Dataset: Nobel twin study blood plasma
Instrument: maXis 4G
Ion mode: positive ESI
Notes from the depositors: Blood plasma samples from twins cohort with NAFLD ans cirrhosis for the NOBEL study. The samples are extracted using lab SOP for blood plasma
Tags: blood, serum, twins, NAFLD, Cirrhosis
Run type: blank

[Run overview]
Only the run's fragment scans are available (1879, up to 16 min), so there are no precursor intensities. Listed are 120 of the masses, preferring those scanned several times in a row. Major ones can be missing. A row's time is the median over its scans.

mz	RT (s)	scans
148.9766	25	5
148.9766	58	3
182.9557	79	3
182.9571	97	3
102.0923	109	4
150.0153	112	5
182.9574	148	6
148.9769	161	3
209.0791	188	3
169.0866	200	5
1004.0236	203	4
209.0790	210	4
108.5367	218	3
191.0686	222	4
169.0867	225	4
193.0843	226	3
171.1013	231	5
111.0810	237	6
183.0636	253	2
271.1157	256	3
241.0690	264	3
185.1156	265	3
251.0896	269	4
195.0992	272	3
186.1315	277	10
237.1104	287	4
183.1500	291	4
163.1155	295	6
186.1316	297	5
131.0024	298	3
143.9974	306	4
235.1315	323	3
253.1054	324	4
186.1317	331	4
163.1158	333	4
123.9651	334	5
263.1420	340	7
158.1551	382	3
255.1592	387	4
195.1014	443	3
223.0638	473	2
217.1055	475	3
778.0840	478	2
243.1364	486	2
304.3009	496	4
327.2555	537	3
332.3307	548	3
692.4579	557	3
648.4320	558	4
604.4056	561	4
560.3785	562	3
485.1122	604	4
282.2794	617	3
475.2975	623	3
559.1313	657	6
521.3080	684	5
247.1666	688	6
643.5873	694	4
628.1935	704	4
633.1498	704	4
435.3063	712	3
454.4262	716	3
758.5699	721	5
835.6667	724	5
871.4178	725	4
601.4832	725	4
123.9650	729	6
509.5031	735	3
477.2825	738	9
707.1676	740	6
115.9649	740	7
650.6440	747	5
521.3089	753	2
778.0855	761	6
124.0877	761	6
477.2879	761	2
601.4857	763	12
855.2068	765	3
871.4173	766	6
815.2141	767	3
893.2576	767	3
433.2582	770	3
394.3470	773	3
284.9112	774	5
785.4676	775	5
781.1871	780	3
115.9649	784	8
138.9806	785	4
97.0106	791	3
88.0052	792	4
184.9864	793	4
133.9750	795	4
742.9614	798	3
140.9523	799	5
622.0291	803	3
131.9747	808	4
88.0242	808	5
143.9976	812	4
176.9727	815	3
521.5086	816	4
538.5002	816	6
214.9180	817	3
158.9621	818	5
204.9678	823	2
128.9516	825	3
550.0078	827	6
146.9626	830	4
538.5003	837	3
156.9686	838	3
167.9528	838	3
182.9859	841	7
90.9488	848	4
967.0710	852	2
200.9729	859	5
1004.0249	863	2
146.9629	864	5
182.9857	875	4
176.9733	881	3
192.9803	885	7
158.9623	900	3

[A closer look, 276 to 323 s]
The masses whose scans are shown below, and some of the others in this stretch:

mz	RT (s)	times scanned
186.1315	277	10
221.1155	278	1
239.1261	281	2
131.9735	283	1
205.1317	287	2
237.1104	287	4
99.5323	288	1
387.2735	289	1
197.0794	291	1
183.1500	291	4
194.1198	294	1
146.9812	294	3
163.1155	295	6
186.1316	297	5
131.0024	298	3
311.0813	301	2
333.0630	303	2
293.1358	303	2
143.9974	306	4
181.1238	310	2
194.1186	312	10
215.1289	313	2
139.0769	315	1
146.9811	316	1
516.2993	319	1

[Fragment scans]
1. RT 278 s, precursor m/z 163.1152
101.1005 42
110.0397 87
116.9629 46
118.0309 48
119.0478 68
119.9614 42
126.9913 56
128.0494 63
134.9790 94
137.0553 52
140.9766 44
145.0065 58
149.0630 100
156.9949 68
Ion formula probably C8H19OS+. A better scan would help confirm this. Much of the strong signal is not assigned to this ion.

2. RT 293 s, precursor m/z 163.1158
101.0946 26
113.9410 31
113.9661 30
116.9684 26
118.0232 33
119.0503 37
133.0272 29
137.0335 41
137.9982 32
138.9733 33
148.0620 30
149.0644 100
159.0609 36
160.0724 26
Ion formula probably C8H19OS+. A better scan would help confirm this. Much of the strong signal is not assigned to this ion.

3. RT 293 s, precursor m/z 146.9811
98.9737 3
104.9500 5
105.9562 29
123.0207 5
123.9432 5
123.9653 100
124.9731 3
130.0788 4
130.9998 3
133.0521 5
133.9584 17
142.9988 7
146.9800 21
Likely inorganic or metal-containing ion.

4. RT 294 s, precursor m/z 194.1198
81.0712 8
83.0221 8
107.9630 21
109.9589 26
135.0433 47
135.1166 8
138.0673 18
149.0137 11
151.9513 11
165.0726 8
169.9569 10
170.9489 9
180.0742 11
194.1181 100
Likely inorganic or metal-containing ion. A better scan would help confirm this.

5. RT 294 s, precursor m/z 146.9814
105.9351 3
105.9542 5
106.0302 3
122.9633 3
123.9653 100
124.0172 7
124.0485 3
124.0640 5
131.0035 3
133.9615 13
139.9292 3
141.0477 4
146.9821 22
Likely inorganic or metal-containing ion.

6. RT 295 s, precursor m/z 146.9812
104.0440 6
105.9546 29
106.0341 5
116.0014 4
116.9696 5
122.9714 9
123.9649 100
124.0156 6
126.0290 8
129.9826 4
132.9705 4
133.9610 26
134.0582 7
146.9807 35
Likely inorganic or metal-containing ion.

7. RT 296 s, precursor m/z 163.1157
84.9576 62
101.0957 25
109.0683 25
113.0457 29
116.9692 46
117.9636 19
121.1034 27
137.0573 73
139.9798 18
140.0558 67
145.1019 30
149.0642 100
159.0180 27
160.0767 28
Ion formula probably C8H19OS+. A better scan would help confirm this. Much of the strong signal is not assigned to this ion.

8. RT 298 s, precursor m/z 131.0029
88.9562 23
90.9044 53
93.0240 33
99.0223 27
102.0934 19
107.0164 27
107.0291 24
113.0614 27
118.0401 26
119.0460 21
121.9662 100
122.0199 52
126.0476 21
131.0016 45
Likely inorganic or metal-containing ion. A better scan would help confirm this.

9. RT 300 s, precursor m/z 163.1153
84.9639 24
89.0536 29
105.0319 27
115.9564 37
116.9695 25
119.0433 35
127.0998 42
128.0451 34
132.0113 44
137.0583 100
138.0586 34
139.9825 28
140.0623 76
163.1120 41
Ion formula probably C8H19OS+. A better scan would help confirm this. Much of the strong signal is not assigned to this ion.

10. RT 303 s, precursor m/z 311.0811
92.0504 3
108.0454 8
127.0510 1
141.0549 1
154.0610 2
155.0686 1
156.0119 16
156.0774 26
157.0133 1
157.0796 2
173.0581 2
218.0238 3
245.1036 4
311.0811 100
Likely Sulfadimethoxine, COc1cc(NS(=O)(=O)c2ccc(N)cc2)nc(OC)n1 (C12H14N4O4S, [M+H]+). Likely class: Benzene and substituted derivatives.
Peaks:
  m/z 311.0811 C12H15N4O4S+ (precursor)
  m/z 245.1036 C12H13N4O2+
  m/z 218.0238 C6H8N3O4S+ (*S(=O)(=O)Nc1cc(OC)nc(OC)n1)
  m/z 156.0774 C6H10N3O2+ (*Nc1cc(OC)nc(OC)n1)
  m/z 156.0119 C6H6NO2S+ (*S(=O)(=O)c1ccc(N)cc1)
  m/z 154.0610 C6H8N3O2+ (*Nc1cc(OC)nc(OC)n1)
  m/z 127.0510 C5H7N2O2+
  m/z 108.0454 C6H6NO+
  m/z 92.0504 C6H6N+ (*c1ccc(N)cc1)
Structure candidates for C12H14N4O4S [M+H]+, most likely first:
  0.79 Sulfadimethoxine, COc1cc(NS(=O)(=O)c2ccc(N)cc2)nc(OC)n1
  0.09 sulphamoprine, COc1cc(OC)nc(NS(=O)(=O)c2ccc(N)cc2)n1
  0.05 Sulfadoxine, COc1ncnc(NS(=O)(=O)c2ccc(N)cc2)c1OC
  0.07 something else

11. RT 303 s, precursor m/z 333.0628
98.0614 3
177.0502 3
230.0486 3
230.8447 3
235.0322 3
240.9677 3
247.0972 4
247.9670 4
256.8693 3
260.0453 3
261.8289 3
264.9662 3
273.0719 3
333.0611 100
Elutes with scan 10, and the two masses fit one molecule, C12H14N4O4S, as [M+H]+ there and [M+Na]+ here. That would make the ion C12H14N4NaO4S+.

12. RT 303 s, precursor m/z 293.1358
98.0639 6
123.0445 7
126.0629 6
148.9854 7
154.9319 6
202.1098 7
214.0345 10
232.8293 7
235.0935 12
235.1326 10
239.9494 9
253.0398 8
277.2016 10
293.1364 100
Ion formula probably C14H22NaO5+.

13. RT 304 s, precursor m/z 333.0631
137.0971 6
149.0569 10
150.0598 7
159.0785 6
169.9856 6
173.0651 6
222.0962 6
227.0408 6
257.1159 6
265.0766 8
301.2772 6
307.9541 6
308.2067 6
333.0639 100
Appears at about the same time as scan 10, and together they fit one molecule, C12H14N4O4S, as [M+H]+ there and [M+Na]+ here. The ion is then C12H14N4NaO4S+.

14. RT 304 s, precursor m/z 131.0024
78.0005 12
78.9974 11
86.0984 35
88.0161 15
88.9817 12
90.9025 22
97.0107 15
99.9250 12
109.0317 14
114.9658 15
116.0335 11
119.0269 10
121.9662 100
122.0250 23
Likely inorganic or metal-containing ion. A better scan would help confirm this.

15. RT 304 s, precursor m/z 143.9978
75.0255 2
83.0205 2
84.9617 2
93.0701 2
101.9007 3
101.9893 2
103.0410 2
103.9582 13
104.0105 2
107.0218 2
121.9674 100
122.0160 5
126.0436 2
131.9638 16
Likely inorganic or metal-containing ion.

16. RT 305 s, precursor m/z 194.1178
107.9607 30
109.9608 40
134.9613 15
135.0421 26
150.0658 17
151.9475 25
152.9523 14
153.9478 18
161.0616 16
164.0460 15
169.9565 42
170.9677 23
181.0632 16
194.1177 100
Ion formula probably C11H16NO2+. Much of the strong signal is not assigned to this ion.

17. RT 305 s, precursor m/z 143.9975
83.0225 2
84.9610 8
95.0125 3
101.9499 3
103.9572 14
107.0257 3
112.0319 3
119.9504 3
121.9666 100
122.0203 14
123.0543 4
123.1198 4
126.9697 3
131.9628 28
Likely inorganic or metal-containing ion.

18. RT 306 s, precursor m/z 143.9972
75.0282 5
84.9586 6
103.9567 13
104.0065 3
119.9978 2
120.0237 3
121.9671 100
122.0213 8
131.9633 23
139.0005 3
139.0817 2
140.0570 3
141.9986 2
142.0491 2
Likely inorganic or metal-containing ion.

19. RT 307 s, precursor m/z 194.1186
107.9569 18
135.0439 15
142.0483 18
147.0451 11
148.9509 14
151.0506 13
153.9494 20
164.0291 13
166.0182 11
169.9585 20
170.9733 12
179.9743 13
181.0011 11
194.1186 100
Ion formula probably C11H16NO2+. A better scan would help confirm this. Much of the strong signal is not assigned to this ion.

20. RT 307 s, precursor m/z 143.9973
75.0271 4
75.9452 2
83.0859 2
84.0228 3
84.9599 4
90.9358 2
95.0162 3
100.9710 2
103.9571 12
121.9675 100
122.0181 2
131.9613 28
Likely inorganic or metal-containing ion.

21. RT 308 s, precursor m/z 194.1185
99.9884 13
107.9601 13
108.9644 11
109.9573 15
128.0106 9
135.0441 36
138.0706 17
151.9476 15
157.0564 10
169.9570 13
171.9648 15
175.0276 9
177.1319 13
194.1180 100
Ion formula probably C11H16NO2+. A better scan would help confirm this.

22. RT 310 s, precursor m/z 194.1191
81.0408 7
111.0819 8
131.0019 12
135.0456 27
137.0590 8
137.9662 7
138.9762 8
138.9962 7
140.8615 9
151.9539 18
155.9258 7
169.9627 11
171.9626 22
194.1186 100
Likely inorganic or metal-containing ion. A better scan would help confirm this.

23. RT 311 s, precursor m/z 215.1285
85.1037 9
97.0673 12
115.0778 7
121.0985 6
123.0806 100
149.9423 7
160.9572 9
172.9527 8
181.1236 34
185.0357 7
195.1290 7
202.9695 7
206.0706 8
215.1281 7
Ion formula probably C11H19O4+. The call may need more than this one scan.
Peaks:
  m/z 215.1281 C11H19O4+ (precursor)
  m/z 123.0806 C8H11O+

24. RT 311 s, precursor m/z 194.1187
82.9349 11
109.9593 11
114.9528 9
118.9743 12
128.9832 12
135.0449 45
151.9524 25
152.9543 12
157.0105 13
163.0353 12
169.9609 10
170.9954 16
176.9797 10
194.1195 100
Mass differences fit C3H9N to 135.0449. No formula scored well. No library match.

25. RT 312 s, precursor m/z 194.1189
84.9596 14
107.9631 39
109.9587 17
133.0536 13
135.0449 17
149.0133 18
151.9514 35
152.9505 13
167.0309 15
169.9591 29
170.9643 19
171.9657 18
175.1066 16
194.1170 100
Likely inorganic or metal-containing ion. A better scan would help confirm this.

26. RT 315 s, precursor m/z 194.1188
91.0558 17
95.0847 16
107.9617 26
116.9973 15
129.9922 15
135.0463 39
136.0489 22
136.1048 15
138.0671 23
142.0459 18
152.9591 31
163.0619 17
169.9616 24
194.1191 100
Mass differences fit C3H9N to 135.0463. No formula scored well. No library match.

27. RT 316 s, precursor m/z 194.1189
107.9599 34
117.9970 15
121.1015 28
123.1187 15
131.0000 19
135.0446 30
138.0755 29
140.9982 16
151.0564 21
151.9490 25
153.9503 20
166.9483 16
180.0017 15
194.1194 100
Likely inorganic or metal-containing ion. A better scan would help confirm this.

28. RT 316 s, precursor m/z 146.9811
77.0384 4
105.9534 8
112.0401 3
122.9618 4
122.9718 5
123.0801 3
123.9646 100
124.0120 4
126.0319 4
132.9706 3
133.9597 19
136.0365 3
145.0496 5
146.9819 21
Likely inorganic or metal-containing ion.

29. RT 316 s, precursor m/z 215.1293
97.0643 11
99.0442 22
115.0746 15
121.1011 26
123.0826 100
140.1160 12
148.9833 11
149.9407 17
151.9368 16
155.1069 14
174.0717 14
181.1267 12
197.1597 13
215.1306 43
Mass differences fit C2H4O2 to 155.1069. No formula scored well. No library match.

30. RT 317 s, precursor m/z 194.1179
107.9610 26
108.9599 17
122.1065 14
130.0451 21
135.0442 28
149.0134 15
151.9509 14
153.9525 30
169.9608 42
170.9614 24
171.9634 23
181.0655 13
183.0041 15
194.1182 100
Ion formula probably C11H16NO2+. Much of the strong signal is not assigned to this ion.

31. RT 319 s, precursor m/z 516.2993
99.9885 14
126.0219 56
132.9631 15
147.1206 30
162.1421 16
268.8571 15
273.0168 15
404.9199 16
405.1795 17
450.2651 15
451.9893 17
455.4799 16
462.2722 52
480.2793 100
The ion is C26H46NO7S+.

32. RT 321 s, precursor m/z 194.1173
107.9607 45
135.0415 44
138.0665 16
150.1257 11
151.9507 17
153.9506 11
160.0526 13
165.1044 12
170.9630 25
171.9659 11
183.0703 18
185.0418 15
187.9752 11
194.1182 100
Ion formula probably C11H16NO2+. Much of the strong signal is not assigned to this ion.

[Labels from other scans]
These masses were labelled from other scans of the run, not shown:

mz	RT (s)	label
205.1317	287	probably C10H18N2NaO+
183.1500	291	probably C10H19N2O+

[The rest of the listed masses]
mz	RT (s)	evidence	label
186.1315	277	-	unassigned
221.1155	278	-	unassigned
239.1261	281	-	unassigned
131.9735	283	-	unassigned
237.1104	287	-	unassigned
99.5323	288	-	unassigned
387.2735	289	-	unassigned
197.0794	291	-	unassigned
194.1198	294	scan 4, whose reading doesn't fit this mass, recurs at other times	unassigned (perhaps background, or a peak's tail)
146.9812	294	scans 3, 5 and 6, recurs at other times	probably an inorganic or metal-containing ion (perhaps background, or a peak's tail)
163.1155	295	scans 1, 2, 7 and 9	tentatively C8H19OS+ (the spectrum may be mixed)
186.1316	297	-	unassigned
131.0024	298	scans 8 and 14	probably an inorganic or metal-containing ion
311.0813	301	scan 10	likely Sulfadimethoxine, C12H14N4O4S [M+H]+, often an added standard
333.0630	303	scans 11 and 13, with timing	probably [M+Na]+ of the molecule that gives 311.0813 (likely Sulfadimethoxine), often an added standard
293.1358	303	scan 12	tentatively C14H22NaO5+
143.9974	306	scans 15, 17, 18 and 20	probably an inorganic or metal-containing ion
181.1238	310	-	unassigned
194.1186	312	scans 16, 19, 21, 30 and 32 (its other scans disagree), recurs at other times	tentatively C11H16NO2+ (the spectrum may be mixed) (perhaps background, or a peak's tail)
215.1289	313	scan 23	tentatively C11H19O4+
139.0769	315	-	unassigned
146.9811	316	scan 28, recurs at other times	probably an inorganic or metal-containing ion (perhaps background, or a peak's tail)
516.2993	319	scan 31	probably C26H46NO7S+

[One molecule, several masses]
- At 301 s, 2 masses probably come from one molecule, likely Sulfadimethoxine (C12H14N4O4S), often an added standard: 311.0813 [M+H]+ and 333.0630 [M+Na]+.